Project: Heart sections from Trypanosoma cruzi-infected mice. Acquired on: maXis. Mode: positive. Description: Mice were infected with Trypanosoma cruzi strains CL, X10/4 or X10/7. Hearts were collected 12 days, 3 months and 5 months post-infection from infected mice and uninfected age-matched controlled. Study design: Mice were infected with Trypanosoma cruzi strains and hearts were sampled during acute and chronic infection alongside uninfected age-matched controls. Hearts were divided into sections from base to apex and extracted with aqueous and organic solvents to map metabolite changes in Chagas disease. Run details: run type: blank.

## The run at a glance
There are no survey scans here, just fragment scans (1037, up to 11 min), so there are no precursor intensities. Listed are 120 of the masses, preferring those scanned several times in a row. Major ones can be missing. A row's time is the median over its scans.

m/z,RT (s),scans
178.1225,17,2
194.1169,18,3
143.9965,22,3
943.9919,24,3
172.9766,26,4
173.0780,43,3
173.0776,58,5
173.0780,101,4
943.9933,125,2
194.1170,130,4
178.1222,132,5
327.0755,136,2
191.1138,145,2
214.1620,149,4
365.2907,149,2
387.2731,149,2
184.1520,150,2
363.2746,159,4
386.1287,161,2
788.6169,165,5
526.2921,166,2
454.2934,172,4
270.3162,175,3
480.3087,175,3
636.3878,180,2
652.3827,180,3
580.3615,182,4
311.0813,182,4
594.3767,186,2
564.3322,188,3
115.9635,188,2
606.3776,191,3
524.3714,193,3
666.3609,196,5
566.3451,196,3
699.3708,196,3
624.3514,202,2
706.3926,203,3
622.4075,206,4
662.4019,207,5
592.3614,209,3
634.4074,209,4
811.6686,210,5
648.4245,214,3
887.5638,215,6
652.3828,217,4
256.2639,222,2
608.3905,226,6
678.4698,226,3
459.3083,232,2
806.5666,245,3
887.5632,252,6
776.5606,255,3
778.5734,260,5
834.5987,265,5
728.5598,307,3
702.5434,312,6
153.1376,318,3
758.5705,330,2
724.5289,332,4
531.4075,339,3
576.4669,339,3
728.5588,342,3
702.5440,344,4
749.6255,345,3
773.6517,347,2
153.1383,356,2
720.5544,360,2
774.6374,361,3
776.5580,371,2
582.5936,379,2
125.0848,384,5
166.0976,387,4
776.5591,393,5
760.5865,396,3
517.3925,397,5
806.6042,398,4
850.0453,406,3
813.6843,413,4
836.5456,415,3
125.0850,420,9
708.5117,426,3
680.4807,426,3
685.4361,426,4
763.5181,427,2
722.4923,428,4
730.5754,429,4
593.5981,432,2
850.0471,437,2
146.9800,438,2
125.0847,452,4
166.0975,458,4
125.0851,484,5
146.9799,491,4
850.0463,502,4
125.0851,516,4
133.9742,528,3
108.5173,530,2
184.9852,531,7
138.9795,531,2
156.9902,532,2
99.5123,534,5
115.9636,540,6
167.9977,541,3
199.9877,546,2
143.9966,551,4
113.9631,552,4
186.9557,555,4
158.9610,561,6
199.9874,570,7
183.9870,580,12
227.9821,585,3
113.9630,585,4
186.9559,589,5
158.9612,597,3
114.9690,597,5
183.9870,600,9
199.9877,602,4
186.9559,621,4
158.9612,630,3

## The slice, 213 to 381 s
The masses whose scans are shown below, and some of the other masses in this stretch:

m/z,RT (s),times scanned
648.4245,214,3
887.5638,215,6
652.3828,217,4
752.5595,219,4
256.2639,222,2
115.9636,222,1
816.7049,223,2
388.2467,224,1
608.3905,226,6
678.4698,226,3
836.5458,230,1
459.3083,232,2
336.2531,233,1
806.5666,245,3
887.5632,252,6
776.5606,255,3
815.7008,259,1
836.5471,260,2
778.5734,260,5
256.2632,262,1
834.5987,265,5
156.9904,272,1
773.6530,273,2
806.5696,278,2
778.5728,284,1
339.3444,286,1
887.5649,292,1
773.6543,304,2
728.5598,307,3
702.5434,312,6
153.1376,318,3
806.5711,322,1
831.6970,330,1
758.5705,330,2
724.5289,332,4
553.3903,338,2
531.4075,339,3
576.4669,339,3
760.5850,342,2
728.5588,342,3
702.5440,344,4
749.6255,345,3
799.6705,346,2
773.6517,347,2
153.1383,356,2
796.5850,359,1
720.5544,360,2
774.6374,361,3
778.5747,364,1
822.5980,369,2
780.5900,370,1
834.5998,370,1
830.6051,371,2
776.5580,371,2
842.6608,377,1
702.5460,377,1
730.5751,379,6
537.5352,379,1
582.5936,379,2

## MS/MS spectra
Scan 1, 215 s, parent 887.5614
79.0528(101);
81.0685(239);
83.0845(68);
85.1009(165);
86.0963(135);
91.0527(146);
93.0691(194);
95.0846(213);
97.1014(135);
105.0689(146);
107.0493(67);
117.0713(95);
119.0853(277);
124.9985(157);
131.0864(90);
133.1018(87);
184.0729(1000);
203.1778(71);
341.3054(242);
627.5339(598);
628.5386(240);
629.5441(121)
By mass alone: 119.0853 C9H11+, 107.0493 C7H7O+, 105.0689 C8H9+, 97.1014 C7H13+, 95.0846 C7H11+, 93.0691 C7H9+, 86.0963 C5H12N+, 85.1009 C6H13+, 83.0845 C6H11+. No confident formula. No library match.

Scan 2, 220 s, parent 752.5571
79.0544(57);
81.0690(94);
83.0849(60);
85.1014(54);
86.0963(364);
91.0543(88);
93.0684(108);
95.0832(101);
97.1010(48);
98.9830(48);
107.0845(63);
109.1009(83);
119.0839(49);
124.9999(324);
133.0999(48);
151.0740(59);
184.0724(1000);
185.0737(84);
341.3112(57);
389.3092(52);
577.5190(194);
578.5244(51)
Ion formula probably C43H79NO7P+. Estimated probability 0.89. Class: Glycerophospholipids. This scan alone may not settle the call.
Peak assignments: 151.0740 C9H11O2+; 133.0999 C10H13+; 109.1009 C8H13+; 107.0845 C8H11+; 98.9830 H4O4P+; 97.1010 C7H13+; 91.0543 C7H7+; 86.0963 C5H12N+; 85.1014 C6H13+; 83.0849 C6H11+; 81.0690 C6H9+; 79.0544 C6H7+

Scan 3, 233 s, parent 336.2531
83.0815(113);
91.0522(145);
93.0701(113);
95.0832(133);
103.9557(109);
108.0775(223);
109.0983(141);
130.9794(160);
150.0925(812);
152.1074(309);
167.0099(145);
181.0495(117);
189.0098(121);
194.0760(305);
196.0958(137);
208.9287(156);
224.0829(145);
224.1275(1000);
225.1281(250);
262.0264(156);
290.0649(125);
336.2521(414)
Ion formula C20H34NO3+; adduct and structure open.

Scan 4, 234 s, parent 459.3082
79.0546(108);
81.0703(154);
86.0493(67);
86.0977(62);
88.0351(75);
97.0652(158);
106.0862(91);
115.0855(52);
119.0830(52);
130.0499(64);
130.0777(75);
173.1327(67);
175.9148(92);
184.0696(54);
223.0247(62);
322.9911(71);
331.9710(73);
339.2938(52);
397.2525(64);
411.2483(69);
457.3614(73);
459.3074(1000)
By mass alone: 173.1327 C13H17+, 130.0499 C5H8NO3+, 115.0855 C5H11N2O+, 106.0862 C4H12NO2+, 97.0652 C6H9O+, 81.0703 C6H9+, 79.0546 C6H7+. No confident formula. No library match.

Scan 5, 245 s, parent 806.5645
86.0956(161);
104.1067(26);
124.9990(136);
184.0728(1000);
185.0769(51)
Ion C46H81NO8P+, likely [M+H]+ of C46H80NO8P; structure open. Estimated probability 0.93. Class: Glycerophospholipids.
Peak assignments: 86.0956 C5H12N+

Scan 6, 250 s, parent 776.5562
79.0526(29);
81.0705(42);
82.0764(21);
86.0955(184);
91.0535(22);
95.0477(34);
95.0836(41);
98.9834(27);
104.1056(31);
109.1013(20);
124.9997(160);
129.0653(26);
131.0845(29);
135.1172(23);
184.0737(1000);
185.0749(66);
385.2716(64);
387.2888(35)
Ion formula probably C45H79NO7P+. This scan alone may not settle the call.

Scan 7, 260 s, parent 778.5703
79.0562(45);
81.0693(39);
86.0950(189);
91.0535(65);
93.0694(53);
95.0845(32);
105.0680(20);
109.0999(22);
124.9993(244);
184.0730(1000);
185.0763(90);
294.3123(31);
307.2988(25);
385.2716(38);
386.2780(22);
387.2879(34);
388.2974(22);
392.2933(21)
Ion formula probably C45H81NO7P+. Estimated probability 0.89. Class: Glycerophospholipids.
Peak assignments: 93.0694 C7H9+; 91.0535 C7H7+

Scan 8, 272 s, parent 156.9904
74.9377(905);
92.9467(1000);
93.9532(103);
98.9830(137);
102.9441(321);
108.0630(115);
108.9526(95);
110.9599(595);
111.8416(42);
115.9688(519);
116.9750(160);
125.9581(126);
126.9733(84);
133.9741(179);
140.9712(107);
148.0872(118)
Likely inorganic or metal-containing ion. Estimated probability 0.80.

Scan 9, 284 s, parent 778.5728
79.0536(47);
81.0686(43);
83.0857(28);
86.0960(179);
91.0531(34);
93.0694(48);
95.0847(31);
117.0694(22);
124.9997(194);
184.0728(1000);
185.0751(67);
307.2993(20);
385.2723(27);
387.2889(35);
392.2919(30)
Ion formula probably C45H81NO7P+. Estimated probability 0.89. Class: Glycerophospholipids.
Peak assignments: 93.0694 C7H9+; 86.0960 C5H12N+; 81.0686 C6H9+; 79.0536 C6H7+

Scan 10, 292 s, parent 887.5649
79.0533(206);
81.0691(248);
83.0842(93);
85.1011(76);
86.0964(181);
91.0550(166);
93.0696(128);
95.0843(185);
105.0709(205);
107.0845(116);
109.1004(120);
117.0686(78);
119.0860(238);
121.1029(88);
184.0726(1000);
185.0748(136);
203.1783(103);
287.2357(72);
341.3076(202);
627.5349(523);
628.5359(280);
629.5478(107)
By mass alone: 117.0686 C9H9+, 109.1004 C8H13+, 107.0845 C8H11+, 95.0843 C7H11+, 93.0696 C7H9+, 86.0964 C5H12N+, 85.1011 C6H13+, 81.0691 C6H9+, 79.0533 C6H7+. No confident formula. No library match.

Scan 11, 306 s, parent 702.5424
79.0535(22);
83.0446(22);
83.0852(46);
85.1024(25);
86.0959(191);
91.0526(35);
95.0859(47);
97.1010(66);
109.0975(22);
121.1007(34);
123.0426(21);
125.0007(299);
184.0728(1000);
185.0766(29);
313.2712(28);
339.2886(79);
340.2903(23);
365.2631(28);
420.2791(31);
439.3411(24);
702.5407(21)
Ion formula C39H77NO7P+; adduct and structure open. Estimated probability 0.97. Class: Glycerophospholipids.
Peak assignments: 702.5407 C39H77NO7P+ (precursor); 339.2886 C21H39O3+; 97.1010 C7H13+; 95.0859 C7H11+; 86.0959 C5H12N+; 83.0852 C6H11+

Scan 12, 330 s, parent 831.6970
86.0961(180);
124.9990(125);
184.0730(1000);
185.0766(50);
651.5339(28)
Ion formula C47H96N2O7P+; adduct and structure open. This ion alone may not settle the call. Estimated probability 0.91.
Peak assignments: 86.0961 C5H12N+

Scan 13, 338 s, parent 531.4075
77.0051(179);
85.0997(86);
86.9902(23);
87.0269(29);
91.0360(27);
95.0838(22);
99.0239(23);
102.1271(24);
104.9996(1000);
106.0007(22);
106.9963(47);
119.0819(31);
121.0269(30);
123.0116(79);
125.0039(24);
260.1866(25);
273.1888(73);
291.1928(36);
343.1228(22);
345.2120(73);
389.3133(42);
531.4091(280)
Ion C30H59O5S+, likely [M+H]+ of C30H58O5S; structure open. This scan alone may not settle the call. Estimated probability 0.84.
Possible structures for C30H58O5S [M+H]+ (probability): Didodecyl 3,3'-sulphinylbispropionate, CCCCCCCCCCCCOC(=O)CC[S+]([O-])CCC(=O)OCCCCCCCCCCCC (0.24); CCCCCCCCCCCCOC(=O)CCSCCC(=O)OCCCCCCC(O)CCCCC (0.03); none of these (0.73)
Peak assignments: 531.4091 C30H59O5S+ (precursor); 106.9963 C2H3O5+; 104.9996 C3H5O2S+; 77.0051 C2H5OS+

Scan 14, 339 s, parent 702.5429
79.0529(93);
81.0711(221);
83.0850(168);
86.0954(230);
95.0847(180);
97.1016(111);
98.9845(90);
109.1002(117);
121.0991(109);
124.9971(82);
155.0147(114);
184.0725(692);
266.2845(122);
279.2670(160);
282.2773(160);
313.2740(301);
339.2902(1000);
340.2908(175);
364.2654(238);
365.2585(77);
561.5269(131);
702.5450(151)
Ion formula C39H77NO7P+; adduct and structure open. Estimated probability 0.99. Class: Glycerophospholipids.
Peak assignments: 702.5450 C39H77NO7P+ (precursor); 339.2902 C24H37N+•; 313.2740 C19H37O3+; 282.2773 C18H36NO+; 279.2670 C19H35O+; 266.2845 C18H36N+; 109.1002 C8H13+; 98.9845 H4O4P+; 97.1016 C7H13+; 95.0847 C7H11+; 86.0954 C5H12N+; 83.0850 C6H11+; 79.0529 C6H7+

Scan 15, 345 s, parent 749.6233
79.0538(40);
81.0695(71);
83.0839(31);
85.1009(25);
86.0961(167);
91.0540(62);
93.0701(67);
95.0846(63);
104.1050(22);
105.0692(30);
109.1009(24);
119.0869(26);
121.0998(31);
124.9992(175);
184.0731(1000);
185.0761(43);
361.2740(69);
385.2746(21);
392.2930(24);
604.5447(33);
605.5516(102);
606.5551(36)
By mass alone: 95.0846 C7H11+, 93.0701 C7H9+, 91.0540 C7H7+, 86.0961 C5H12N+, 81.0695 C6H9+. No confident formula. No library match.

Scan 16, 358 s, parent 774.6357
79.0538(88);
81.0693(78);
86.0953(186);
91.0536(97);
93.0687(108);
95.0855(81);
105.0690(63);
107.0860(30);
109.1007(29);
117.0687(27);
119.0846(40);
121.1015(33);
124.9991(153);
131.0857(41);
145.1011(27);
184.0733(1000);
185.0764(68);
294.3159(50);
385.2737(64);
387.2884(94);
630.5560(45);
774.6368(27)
Lipid: PC O-36:1 (C44H88NO7P, [M+H]+).
Peak assignments: 774.6368 C44H89NO7P+ (precursor); 630.5560 C37H77NO4P+ loss of C7H12O3; 387.2884 C25H39O3+; 385.2737 C25H37O3+; 294.3159 C20H40N+; 131.0857 C10H11+; 119.0846 C9H11+; 105.0690 C8H9+; 95.0855 C7H11+; 93.0687 C7H9+; 91.0536 C7H7+; 86.0953 C5H12N+; 81.0693 C6H9+; 79.0538 C6H7+

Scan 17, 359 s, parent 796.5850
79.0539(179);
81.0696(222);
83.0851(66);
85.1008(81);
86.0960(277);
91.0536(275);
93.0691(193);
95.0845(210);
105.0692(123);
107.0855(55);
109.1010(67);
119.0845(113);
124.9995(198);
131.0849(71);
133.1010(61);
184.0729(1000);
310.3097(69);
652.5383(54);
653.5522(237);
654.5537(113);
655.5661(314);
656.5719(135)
Ion formula C45H83NO8P+; adduct and structure open. Estimated probability 0.99. Class: Glycerophospholipids.
Peak assignments: 655.5661 C43H75O4+ loss of C2H8NO4P; 652.5383 C39H75NO4P+ loss of C6H8O4; 310.3097 C20H40NO+; 133.1010 C10H13+; 131.0849 C10H11+; 119.0845 C9H11+; 109.1010 C8H13+; 107.0855 C8H11+; 105.0692 C8H9+; 95.0845 C7H11+; 93.0691 C7H9+; 91.0536 C7H7+; 86.0960 C5H12N+; 85.1008 C6H13+; 83.0851 C6H11+; 81.0696 C6H9+; 79.0539 C6H7+

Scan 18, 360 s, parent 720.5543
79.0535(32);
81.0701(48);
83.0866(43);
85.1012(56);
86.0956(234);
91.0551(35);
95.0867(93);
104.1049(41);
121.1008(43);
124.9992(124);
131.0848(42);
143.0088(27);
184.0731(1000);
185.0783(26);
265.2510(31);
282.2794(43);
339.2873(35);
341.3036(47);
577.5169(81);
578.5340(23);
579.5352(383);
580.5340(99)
Ion formula C39H79NO8P+; adduct and structure open. Estimated probability 1.00. Class: Glycerophospholipids.
Peak assignments: 579.5352 C37H71O4+ loss of C2H8NO4P; 577.5169 C37H69O4+; 341.3036 C21H41O3+; 282.2794 C18H36NO+; 131.0848 C10H11+; 121.1008 C9H13+; 86.0956 C5H12N+; 85.1012 C6H13+; 81.0701 C6H9+

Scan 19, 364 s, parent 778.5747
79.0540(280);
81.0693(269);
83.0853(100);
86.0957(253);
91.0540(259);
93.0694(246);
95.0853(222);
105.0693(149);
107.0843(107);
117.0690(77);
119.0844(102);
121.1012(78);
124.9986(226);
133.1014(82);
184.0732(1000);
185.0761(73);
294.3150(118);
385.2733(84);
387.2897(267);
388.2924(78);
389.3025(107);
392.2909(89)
Ion formula C45H81NO7P+; adduct and structure open. Estimated probability 0.91. Class: Glycerophospholipids.
Peak assignments: 389.3025 C25H41O3+; 385.2733 C25H37O3+; 294.3150 C20H40N+; 133.1014 C10H13+; 121.1012 C9H13+; 119.0844 C9H11+; 117.0690 C9H9+; 107.0843 C8H11+; 105.0693 C8H9+; 95.0853 C7H11+; 93.0694 C7H9+; 91.0540 C7H7+; 86.0957 C5H12N+; 83.0853 C6H11+; 81.0693 C6H9+; 79.0540 C6H7+

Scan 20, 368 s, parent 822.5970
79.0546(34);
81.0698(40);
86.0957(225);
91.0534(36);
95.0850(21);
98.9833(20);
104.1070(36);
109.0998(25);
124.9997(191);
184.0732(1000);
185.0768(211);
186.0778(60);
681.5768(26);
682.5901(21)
Ion formula C47H85NO8P+; adduct and structure open. Estimated probability 0.96. Class: Glycerophospholipids. This scan alone may not settle the call.
Peak assignments: 86.0957 C5H12N+

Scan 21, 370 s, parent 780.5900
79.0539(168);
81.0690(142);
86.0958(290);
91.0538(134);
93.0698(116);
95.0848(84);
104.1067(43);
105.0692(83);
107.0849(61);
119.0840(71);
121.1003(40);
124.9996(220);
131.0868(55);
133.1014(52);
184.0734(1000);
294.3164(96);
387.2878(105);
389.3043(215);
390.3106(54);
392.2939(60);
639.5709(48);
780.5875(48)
Ion formula probably C45H83NO7P+. Estimated probability 0.88. Class: Glycerophospholipids.
Peak assignments: 780.5875 C45H83NO7P+ (precursor); 639.5709 C43H75O3+ loss of C2H8NO4P; 392.2939 C27H38NO+; 389.3043 C25H41O3+; 387.2878 C25H39O3+; 133.1014 C10H13+; 121.1003 C9H13+; 107.0849 C8H11+; 105.0692 C8H9+; 104.1067 C5H14NO+; 95.0848 C7H11+; 93.0698 C7H9+; 91.0538 C7H7+; 86.0958 C5H12N+; 81.0690 C6H9+; 79.0539 C6H7+

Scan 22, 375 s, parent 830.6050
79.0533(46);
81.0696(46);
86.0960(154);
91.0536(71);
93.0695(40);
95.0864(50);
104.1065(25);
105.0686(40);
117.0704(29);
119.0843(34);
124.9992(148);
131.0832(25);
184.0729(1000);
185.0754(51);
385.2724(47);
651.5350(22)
Ion formula probably C49H85NO7P+. Estimated probability 0.49.
Peak assignments: 385.2724 C25H37O3+; 93.0695 C7H9+; 91.0536 C7H7+; 86.0960 C5H12N+; 81.0696 C6H9+; 79.0533 C6H7+

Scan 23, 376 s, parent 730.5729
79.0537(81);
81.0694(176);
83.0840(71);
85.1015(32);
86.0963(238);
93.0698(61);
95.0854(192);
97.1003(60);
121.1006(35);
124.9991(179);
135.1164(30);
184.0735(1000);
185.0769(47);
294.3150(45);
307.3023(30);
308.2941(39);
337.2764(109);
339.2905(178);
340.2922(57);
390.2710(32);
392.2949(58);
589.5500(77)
Ion formula C41H81NO7P+; adduct and structure open. Estimated probability 0.99. Class: Glycerophospholipids.
Peak assignments: 589.5500 C39H73O3+ loss of C2H8NO4P; 392.2949 C27H38NO+; 339.2905 C24H37N+•; 337.2764 C24H35N+•; 294.3150 C20H40N+; 97.1003 C7H13+; 95.0854 C7H11+; 93.0698 C7H9+; 86.0963 C5H12N+; 81.0694 C6H9+; 79.0537 C6H7+

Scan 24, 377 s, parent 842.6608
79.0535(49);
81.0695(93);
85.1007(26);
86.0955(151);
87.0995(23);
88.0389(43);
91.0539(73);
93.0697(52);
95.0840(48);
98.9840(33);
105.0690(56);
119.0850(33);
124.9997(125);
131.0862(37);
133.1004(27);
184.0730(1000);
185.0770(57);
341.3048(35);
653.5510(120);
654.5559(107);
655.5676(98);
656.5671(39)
Fragments are those of a phosphatidylcholine. Mass fits PC 40:2, C48H92NO8P, as [M+H]+.
Peak assignments: 654.5559 C39H77NO4P+ loss of C9H16O4; 105.0690 C8H9+; 93.0697 C7H9+; 91.0539 C7H7+; 88.0389 C3H6NO2+; 86.0955 C5H12N+; 81.0695 C6H9+; 79.0535 C6H7+

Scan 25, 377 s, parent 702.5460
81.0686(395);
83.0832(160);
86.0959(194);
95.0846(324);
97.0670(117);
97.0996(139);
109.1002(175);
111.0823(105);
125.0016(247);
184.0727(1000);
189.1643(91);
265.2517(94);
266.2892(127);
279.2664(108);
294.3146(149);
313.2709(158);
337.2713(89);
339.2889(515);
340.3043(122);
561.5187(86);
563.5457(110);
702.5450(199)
Ion formula probably C39H77NO7P+. Estimated probability 0.89. Class: Glycerophospholipids.
Peak assignments: 702.5450 C39H77NO7P+ (precursor); 561.5187 C37H69O3+ loss of C2H8NO4P; 339.2889 C21H39O3+; 337.2713 C21H37O3+; 313.2709 C19H37O3+; 294.3146 C20H40N+; 279.2664 C19H35O+; 265.2517 C18H33O+; 109.1002 C8H13+; 95.0846 C7H11+; 86.0959 C5H12N+; 81.0686 C6H9+

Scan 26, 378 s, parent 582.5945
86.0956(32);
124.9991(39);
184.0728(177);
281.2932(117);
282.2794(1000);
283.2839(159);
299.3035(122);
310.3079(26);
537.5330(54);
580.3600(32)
Ion formula probably C36H76N3O2+. Estimated probability 0.70.
Possible structures for C36H72N2O2 [M+NH4]+ (probability): N-[2-(hexadecanoylamino)ethyl]octadecanamide, CCCCCCCCCCCCCCCCCC(=O)NCCNC(=O)CCCCCCCCCCCCCCC (0.48); none of these (0.52)
Peak assignments: 537.5330 C34H69N2O2+ loss of C2H7N; 299.3035 C18H39N2O+; 282.2794 C18H36NO+; 281.2932 C18H37N2+

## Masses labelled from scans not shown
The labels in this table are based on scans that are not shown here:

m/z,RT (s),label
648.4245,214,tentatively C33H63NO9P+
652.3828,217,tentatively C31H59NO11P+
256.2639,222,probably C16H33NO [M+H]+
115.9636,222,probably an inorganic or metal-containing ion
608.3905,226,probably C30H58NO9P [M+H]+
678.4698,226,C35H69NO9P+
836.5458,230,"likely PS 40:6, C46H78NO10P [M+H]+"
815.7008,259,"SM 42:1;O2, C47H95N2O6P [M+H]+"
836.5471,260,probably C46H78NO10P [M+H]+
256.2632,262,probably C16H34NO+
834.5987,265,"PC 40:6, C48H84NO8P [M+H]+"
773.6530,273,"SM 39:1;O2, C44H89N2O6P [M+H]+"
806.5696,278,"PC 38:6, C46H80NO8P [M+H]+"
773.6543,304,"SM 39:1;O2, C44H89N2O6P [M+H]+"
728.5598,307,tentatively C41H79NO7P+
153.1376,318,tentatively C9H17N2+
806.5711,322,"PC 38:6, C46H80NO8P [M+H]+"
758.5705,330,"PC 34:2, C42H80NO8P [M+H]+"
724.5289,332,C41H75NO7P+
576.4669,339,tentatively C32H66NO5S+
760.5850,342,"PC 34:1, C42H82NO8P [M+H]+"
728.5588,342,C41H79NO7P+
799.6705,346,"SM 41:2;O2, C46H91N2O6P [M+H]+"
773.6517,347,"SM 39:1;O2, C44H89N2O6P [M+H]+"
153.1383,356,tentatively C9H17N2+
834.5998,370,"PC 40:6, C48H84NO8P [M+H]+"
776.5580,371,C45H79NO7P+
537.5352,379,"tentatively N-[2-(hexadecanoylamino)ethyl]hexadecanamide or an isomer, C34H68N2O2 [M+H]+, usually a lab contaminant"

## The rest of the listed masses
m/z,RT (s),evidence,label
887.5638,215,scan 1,unknown
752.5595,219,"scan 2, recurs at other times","tentatively C43H79NO7P+ (perhaps background, or a peak's tail)"
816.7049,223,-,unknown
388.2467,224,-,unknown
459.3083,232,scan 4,unknown
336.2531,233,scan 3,probably C20H34NO3+
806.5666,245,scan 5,probably C46H80NO8P [M+H]+
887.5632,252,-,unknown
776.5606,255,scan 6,tentatively C45H79NO7P+
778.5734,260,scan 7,tentatively C45H81NO7P+
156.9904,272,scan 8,probably an inorganic or metal-containing ion
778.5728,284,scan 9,tentatively C45H81NO7P+
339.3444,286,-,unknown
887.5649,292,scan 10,unknown
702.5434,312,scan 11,C39H77NO7P+
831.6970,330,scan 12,probably C47H96N2O7P+
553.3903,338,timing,probably [M+Na]+ of the molecule that gives 531.4075 (C30H58O5S)
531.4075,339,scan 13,probably C30H58O5S [M+H]+
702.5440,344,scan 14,C39H77NO7P+
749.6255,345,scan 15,unknown
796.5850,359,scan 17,C45H83NO8P+
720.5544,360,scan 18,C39H79NO8P+
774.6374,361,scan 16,"PC O-36:1, C44H88NO7P [M+H]+"
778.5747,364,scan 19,C45H81NO7P+
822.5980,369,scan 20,probably C47H85NO8P+
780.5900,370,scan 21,tentatively C45H83NO7P+
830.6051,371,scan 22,tentatively C49H85NO7P+
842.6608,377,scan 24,"PC 40:2, C48H92NO8P [M+H]+"
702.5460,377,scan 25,tentatively C39H77NO7P+
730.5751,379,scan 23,C41H81NO7P+
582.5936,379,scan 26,tentatively C36H76N3O2+

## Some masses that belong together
- At 339 s, 2 masses probably come from one molecule, C30H58O5S: 531.4075 [M+H]+ and 553.3903 [M+Na]+.